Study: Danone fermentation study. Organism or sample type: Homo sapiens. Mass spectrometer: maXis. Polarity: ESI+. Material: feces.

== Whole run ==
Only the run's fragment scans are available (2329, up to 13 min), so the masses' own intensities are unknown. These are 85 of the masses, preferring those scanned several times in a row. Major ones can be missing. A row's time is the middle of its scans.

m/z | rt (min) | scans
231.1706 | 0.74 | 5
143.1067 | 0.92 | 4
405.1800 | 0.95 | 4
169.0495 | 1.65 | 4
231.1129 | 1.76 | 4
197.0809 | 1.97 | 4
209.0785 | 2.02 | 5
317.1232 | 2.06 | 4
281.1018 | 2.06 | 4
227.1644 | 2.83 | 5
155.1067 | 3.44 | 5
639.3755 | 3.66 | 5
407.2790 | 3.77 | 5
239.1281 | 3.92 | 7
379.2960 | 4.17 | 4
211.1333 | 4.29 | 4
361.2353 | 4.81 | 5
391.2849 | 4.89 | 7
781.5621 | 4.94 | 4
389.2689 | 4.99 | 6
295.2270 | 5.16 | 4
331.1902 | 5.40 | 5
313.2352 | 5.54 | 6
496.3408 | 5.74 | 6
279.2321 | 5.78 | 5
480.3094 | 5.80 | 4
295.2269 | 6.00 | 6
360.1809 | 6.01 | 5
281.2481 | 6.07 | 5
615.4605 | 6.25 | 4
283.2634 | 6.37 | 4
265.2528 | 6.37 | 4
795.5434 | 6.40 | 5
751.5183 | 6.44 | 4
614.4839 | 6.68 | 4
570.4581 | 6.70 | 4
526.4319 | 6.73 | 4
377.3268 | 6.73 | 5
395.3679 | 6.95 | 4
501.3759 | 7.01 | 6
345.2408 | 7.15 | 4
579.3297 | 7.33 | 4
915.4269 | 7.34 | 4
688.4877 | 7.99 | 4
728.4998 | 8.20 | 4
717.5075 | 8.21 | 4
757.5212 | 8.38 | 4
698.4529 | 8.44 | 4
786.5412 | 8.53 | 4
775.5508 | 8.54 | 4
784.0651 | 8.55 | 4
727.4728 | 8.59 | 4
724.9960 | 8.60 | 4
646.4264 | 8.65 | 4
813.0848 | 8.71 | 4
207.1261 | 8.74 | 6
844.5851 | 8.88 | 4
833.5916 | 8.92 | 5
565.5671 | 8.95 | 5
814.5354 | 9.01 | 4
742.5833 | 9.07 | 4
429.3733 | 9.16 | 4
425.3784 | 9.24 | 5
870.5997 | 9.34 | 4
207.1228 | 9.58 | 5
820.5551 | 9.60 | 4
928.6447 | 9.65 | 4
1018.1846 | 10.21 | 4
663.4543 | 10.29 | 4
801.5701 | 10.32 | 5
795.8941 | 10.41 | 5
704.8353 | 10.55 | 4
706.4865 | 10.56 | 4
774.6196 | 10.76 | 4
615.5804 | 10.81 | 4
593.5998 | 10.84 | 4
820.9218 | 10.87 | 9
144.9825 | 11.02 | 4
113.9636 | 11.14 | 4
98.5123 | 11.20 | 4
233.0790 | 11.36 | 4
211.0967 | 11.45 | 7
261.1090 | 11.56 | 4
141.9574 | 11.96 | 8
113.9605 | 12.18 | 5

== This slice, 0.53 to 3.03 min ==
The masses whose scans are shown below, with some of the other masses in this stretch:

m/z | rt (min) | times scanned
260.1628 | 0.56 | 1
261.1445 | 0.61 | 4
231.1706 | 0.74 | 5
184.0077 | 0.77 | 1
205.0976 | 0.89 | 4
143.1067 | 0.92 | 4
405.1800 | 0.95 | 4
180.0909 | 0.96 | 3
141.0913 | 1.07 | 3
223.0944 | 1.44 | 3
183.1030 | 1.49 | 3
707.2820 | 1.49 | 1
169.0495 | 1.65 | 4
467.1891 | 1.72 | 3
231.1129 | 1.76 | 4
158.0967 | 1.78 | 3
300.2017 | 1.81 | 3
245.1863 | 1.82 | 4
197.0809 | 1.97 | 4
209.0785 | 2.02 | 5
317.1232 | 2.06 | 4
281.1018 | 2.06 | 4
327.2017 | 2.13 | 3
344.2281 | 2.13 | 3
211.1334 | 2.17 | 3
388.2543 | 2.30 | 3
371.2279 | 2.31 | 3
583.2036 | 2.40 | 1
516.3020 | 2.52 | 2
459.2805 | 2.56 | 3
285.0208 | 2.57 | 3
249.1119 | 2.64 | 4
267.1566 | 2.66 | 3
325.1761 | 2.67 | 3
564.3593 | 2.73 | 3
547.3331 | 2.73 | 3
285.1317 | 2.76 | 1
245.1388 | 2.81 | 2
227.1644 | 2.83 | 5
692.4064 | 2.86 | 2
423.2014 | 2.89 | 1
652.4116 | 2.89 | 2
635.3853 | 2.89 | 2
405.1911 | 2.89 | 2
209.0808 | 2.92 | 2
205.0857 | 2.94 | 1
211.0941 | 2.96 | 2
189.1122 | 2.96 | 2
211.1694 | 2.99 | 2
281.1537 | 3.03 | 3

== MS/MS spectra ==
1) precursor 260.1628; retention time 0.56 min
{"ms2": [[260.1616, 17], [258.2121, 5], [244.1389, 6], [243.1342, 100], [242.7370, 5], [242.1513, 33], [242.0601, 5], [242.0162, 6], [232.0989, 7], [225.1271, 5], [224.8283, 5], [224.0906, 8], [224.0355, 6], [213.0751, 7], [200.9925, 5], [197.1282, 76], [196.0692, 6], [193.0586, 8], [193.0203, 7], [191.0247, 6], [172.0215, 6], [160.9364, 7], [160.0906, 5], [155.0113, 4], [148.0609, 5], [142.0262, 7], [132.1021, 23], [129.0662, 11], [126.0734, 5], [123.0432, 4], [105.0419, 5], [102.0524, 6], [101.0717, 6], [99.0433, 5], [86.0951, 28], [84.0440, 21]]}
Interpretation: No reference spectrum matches. Formula: undetermined. Precursor loses H2O to 242.1513. Low-mass fragments fit 132.1021 C6H14NO2+, 84.0440 C4H6NO+.

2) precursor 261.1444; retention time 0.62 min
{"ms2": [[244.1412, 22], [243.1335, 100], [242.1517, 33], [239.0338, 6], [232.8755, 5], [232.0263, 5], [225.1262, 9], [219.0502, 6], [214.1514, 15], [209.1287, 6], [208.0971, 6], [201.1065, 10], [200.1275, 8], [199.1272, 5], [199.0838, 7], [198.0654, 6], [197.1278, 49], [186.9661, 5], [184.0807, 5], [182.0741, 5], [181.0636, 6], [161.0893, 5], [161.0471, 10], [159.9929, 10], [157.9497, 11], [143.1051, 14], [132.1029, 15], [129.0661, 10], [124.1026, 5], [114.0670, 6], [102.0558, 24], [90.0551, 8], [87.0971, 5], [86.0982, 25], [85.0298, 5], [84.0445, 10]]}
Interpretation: Ion formula probably C11H21N2O5+. Another ion of the same compound would help confirm this. Estimated probability 0.89.
Peaks:
243.1335 = C11H19N2O4+ loss of H2O
208.0971 = C11H14NO3+ loss of 2 H2O + NH3
200.1275 = C10H18NO3+ loss of CH3NO2
197.1278 = C10H17N2O2+ loss of CH2O2 + H2O
132.1029 = C6H14NO2+
129.0661 = C5H9N2O2+
102.0558 = C4H8NO2+
90.0551 = C3H8NO2+
84.0445 = C4H6NO+

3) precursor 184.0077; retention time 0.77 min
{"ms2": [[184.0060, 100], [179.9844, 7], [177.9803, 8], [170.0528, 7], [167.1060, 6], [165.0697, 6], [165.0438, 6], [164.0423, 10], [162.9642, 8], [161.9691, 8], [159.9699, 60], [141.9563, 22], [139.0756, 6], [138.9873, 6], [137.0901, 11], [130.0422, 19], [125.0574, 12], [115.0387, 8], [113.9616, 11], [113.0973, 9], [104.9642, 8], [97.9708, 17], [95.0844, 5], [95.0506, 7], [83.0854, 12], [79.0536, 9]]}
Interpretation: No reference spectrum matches. Formula: undetermined. Precursor loses CH3NO to 138.9873.

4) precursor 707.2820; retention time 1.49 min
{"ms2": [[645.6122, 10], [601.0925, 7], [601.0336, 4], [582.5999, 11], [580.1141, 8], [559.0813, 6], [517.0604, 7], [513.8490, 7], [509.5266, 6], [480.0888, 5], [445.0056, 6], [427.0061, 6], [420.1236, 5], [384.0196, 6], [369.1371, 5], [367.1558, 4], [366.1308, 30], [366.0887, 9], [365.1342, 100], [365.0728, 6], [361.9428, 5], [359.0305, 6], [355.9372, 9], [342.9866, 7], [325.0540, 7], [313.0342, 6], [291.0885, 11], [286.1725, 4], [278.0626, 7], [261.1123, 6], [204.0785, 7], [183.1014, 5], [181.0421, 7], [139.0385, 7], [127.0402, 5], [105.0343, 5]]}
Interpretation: Ion formula probably C40H44NaO10+. Another ion of the same compound would help confirm this.

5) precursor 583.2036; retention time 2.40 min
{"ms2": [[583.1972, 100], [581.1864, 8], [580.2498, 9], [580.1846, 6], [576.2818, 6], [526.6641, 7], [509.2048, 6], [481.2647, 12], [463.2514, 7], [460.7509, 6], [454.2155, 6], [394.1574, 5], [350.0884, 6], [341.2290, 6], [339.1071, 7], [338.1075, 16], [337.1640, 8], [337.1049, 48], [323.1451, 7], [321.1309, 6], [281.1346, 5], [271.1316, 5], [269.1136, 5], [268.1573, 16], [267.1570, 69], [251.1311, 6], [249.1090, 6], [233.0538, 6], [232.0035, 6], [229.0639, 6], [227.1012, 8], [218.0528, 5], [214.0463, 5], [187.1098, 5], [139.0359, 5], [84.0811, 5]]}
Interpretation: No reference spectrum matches. Formula: undetermined. Low-mass fragments fit 84.0811 C5H10N+.

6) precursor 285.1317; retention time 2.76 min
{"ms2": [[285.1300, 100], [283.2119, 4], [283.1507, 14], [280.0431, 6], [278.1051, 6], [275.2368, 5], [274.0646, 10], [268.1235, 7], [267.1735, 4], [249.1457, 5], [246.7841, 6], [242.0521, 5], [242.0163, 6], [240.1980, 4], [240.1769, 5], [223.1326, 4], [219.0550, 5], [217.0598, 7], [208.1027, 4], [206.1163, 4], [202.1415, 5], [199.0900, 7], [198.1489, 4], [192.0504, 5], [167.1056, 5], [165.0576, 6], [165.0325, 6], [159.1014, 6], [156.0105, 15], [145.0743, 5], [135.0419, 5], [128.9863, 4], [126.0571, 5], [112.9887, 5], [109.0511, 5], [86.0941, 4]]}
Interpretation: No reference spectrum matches. Formula: undetermined. Low-mass fragments fit 159.1014 C8H15O3+, 109.0511 C4H5N4+.

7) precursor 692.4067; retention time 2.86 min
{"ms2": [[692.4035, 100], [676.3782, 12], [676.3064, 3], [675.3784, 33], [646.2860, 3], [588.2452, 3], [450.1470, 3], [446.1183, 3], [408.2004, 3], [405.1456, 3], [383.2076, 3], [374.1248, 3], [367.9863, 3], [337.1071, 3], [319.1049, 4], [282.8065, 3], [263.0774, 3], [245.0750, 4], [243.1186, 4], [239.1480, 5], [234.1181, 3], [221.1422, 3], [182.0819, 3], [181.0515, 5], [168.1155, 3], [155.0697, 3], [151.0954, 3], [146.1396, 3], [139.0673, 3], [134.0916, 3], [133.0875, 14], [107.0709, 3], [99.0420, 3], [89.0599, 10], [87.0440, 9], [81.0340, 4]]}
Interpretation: Likely formula C30H58O16 ([M+NH4]+, ion C30H62NO16+). This scan alone may not settle the call. Estimated probability 0.83.
Possible structures for C30H58O16 [M+NH4]+ (probability):
7% OCCOCCOCCOCCOCCOCCOC1COC2C(OCCOCCOCCOCCOCCOCCO)COC12 (in silico)
3% O=C(O)CCCCC(=O)OCCOCCOCCOCCOCCOCCOCCOCCOCCOCCOCCOCCO
3% O=C(CCCCC(=O)OCCOCCOCCOCCOCCOCCO)OCCOCCOCCOCCOCCOCCO (in silico)
87% not listed
Peaks:
692.4035 = C30H62NO16+ precursor
675.3784 = C30H59O16+ loss of NH3
450.1470 = C14H28NO15+
374.1248 = C19H20NO7+
337.1071 = C20H17O5+
319.1049 = C16H17NO6+•
239.1480 = C10H23O6+
182.0819 = C9H12NO3+
181.0515 = C12H7NO+•
155.0697 = C8H11O3+
107.0709 = C4H11O3+
89.0599 = C4H9O2+
87.0440 = C4H7O2+
81.0340 = C5H5O+

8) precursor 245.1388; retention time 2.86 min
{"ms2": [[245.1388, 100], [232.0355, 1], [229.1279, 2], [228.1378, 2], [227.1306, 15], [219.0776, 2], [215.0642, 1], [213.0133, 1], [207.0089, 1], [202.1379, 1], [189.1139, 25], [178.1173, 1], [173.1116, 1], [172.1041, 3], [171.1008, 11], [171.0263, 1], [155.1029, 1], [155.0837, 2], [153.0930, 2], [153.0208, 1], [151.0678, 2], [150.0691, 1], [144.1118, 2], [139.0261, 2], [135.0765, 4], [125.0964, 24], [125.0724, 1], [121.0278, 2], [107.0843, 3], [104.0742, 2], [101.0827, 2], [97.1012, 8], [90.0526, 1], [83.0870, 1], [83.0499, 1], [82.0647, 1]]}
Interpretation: The ion is C12H21O5+. This scan alone may not settle the call.

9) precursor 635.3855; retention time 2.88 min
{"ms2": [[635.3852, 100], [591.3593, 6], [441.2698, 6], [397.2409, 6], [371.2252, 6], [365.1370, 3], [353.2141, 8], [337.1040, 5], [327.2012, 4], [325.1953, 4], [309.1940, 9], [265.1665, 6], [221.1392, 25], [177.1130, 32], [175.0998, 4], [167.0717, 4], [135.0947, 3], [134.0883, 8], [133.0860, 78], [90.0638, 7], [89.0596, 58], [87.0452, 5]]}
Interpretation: [M+H]+ of C28H58O15; best candidate, uncertain: HO-PEG14-OH, OCCOCCOCCOCCOCCOCCOCCOCCOCCOCCOCCOCCOCCOCCO. Estimated probability 0.66. Class: Organooxygen compounds.
Possible structures for C28H58O15 [M+H]+ (probability):
66% HO-PEG14-OH, OCCOCCOCCOCCOCCOCCOCCOCCOCCOCCOCCOCCOCCOCCO
34% not listed
Peaks:
635.3852 = C28H59O15+ precursor
591.3593 = C26H55O14+ loss of C2H4O
441.2698 = C20H41O10+
327.2012 = C14H31O8+
325.1953 = C25H25+
221.1392 = C10H21O5+
177.1130 = C8H17O4+
133.0860 = C6H13O3+
89.0596 = C4H9O2+

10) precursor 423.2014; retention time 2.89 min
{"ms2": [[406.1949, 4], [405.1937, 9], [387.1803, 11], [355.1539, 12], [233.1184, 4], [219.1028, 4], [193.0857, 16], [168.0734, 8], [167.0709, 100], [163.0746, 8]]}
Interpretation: [M+H]+ of C22H30O8; best candidate, uncertain: 5,5'-Dimethoxysecoisolariciresinol, COc1cc(CC(CO)C(CO)Cc2cc(OC)c(O)c(OC)c2)cc(OC)c1O. Estimated probability 0.58. Class: Dibenzylbutane lignans.
Possible structures for C22H30O8 [M+H]+ (probability):
58% 5,5'-Dimethoxysecoisolariciresinol, COc1cc(CC(CO)C(CO)Cc2cc(OC)c(O)c(OC)c2)cc(OC)c1O
42% not listed
Peaks:
387.1803 = C22H27O6+ loss of 2 H2O
355.1539 = C21H23O5+
193.0857 = C11H13O3+
167.0709 = C9H11O3+
163.0746 = C10H11O2+

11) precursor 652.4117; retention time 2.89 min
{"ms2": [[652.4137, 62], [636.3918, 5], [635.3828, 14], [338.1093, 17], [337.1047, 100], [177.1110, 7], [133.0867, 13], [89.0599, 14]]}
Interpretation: Appears at about the same time as scan 9, and together they fit one molecule, C28H58O15, as [M+H]+ there and [M+NH4]+ here. The ion is then C28H62NO15+.

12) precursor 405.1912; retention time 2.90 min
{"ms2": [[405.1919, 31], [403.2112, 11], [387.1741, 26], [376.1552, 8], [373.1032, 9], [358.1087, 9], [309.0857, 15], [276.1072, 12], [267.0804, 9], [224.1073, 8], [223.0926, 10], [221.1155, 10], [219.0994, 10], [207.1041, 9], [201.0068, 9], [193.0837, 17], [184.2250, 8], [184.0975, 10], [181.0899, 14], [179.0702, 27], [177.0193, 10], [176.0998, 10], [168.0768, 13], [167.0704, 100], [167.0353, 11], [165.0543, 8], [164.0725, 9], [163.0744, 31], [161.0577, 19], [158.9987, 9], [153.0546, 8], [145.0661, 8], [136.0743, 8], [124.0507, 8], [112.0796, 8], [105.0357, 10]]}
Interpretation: Comes out with scan 10, and together they fit one molecule, C22H30O8, as [M+H]+ there and [M+H-H2O]+ here. The ion is then C22H29O7+.

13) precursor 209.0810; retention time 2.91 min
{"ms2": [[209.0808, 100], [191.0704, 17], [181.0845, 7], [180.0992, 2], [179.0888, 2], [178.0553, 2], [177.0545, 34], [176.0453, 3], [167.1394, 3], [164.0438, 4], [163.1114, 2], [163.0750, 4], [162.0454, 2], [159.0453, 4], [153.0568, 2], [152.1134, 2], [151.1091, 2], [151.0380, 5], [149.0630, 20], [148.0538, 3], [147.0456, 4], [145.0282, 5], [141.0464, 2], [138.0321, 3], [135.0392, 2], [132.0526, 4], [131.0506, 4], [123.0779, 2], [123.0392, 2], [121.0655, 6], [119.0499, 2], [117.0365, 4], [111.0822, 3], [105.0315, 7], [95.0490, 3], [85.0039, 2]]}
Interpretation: Likely formula C11H12O4 ([M+H]+, ion C11H13O4+). This scan alone may not settle the call. Estimated probability 0.91.
Possible structures for C11H12O4 [M+H]+ (probability):
13% Sinapaldehyde, COc1cc(C=CC=O)cc(OC)c1O
87% not listed
Peaks:
209.0808 = C11H13O4+ precursor
191.0704 = C11H11O3+ loss of H2O
177.0545 = C10H9O3+ loss of CH4O
163.0750 = C10H11O2+ loss of CH2O2
145.0282 = C9H5O2+
121.0655 = C8H9O+ loss of C3H4O3
119.0499 = C8H7O+ loss of C3H6O3
95.0490 = C6H7O+

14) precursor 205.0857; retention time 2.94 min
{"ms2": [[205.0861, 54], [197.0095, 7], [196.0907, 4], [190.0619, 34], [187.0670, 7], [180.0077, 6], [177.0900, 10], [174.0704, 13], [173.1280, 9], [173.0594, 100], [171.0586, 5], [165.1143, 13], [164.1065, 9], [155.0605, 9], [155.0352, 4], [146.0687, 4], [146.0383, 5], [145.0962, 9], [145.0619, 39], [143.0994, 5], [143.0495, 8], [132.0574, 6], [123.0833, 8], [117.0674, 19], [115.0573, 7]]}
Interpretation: The ion is C12H13O3+. This scan alone may not settle the call. Estimated probability 0.98.
Peaks:
205.0861 = C12H13O3+ precursor
190.0619 = C11H10O3+•
173.0594 = C11H9O2+ loss of CH4O
143.0495 = C10H7O+ loss of C2H6O2

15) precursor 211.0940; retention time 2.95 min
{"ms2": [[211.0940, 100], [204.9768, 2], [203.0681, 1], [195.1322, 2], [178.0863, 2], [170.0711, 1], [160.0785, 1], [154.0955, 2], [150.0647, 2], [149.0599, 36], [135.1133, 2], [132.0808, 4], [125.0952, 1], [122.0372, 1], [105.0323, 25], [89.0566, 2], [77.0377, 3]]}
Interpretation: Ion formula probably C9H16NaO4+. This scan alone may not settle the call.

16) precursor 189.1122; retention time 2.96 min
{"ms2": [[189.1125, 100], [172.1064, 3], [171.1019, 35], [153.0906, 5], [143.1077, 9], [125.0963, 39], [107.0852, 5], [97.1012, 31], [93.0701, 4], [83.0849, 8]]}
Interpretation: Azelaic acid, C9H16O4, [M+H]+, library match (level 2). SMILES C(CCCCCCC(=O)O)C(=O)O.
Peaks:
189.1125 = C9H17O4+ precursor
171.1019 = C9H15O3+ loss of H2O
153.0906 = C9H13O2+ loss of 2 H2O
125.0963 = C8H13O+ loss of CH2O2 + H2O
107.0852 = C8H11+
97.1012 = C7H13+ loss of C2H4O4
83.0849 = C6H11+

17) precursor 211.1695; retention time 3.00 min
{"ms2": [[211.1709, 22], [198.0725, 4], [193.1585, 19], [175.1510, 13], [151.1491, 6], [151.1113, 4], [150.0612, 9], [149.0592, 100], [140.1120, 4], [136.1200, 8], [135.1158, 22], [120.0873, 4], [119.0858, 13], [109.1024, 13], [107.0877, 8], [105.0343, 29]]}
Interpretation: The ion is C13H23O2+. Possibly formed in the source.

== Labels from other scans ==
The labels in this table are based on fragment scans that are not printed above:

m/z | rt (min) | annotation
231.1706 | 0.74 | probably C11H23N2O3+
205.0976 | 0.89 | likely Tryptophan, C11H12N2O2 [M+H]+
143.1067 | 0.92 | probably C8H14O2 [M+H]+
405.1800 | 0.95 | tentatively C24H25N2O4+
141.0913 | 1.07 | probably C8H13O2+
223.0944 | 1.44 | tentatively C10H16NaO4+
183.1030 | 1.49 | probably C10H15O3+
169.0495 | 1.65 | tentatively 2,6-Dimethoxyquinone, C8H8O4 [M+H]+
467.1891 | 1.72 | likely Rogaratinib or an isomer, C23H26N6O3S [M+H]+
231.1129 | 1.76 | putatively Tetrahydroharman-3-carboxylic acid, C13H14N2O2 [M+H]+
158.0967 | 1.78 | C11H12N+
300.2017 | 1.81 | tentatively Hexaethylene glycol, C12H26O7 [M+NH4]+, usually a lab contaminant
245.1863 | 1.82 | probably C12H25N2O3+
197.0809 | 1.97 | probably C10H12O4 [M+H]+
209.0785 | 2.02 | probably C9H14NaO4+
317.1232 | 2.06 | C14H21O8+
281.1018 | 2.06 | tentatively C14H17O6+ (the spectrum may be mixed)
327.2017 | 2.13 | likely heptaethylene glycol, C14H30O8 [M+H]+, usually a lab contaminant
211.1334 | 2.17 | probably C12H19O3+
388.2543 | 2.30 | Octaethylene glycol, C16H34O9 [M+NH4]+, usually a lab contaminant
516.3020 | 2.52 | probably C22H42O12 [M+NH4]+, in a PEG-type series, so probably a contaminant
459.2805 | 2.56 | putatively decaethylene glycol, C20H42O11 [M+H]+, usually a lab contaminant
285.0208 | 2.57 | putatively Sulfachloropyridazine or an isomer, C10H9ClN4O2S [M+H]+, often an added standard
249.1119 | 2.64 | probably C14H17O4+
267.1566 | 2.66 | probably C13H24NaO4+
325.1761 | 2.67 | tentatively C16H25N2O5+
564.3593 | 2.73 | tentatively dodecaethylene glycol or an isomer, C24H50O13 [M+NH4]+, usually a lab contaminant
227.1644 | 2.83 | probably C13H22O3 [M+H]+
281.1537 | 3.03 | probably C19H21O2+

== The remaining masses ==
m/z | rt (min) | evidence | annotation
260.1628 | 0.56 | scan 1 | unknown
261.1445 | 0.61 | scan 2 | tentatively C11H21N2O5+
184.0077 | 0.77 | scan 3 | unknown
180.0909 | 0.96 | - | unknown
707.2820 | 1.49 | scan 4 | tentatively C40H44NaO10+
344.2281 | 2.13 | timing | probably [M+NH4]+ of the molecule that gives 327.2017 (likely heptaethylene glycol), usually a lab contaminant
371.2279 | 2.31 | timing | probably [M+H]+ of the molecule that gives 388.2543 (Octaethylene glycol), usually a lab contaminant
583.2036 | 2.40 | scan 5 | unknown
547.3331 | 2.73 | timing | probably [M+H]+ of the molecule that gives 564.3593 (tentatively dodecaethylene glycol or an isomer), usually a lab contaminant
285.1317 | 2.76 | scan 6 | unknown
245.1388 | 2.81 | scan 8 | probably C12H21O5+
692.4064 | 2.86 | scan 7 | probably C30H58O16 [M+NH4]+, in a PEG-type series, so probably a contaminant
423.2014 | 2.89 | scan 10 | tentatively 5,5'-Dimethoxysecoisolariciresinol, C22H30O8 [M+H]+
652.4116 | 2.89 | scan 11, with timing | probably [M+NH4]+ of the molecule that gives 635.3853 (tentatively HO-PEG14-OH), usually a lab contaminant
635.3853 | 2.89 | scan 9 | tentatively HO-PEG14-OH, C28H58O15 [M+H]+, usually a lab contaminant
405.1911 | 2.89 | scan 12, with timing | probably [M+H-H2O]+ of the molecule that gives 423.2014 (tentatively 5,5'-Dimethoxysecoisolariciresinol)
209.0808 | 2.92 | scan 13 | probably C11H12O4 [M+H]+
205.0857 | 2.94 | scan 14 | probably C12H13O3+
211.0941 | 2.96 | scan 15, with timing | probably [M+Na]+ of the molecule that gives 189.1122 (putatively Azelaic acid)
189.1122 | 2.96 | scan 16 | putatively Azelaic acid, C9H16O4 [M+H]+
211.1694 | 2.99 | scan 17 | probably C13H23O2+

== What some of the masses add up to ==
- At 2.13 min, 2 masses probably come from one molecule, likely heptaethylene glycol (C14H30O8), usually a lab contaminant: 327.2017 [M+H]+ and 344.2281 [M+NH4]+.
- At 2.30 min, 2 masses probably come from one molecule, Octaethylene glycol (C16H34O9), usually a lab contaminant: 388.2543 [M+NH4]+ and 371.2279 [M+H]+.
- At 2.73 min, 2 masses probably come from one molecule, tentatively dodecaethylene glycol or an isomer (C24H50O13), usually a lab contaminant: 564.3593 [M+NH4]+ and 547.3331 [M+H]+.
- At 2.89 min, 2 masses probably come from one molecule, tentatively 5,5'-Dimethoxysecoisolariciresinol (C22H30O8): 423.2014 [M+H]+ and 405.1911 [M+H-H2O]+.
- At 2.89 min, 2 masses probably come from one molecule, tentatively HO-PEG14-OH (C28H58O15), usually a lab contaminant: 635.3853 [M+H]+ and 652.4116 [M+NH4]+.
- At 2.96 min, 2 masses probably come from one molecule, putatively Azelaic acid (C9H16O4): 189.1122 [M+H]+ and 211.0941 [M+Na]+.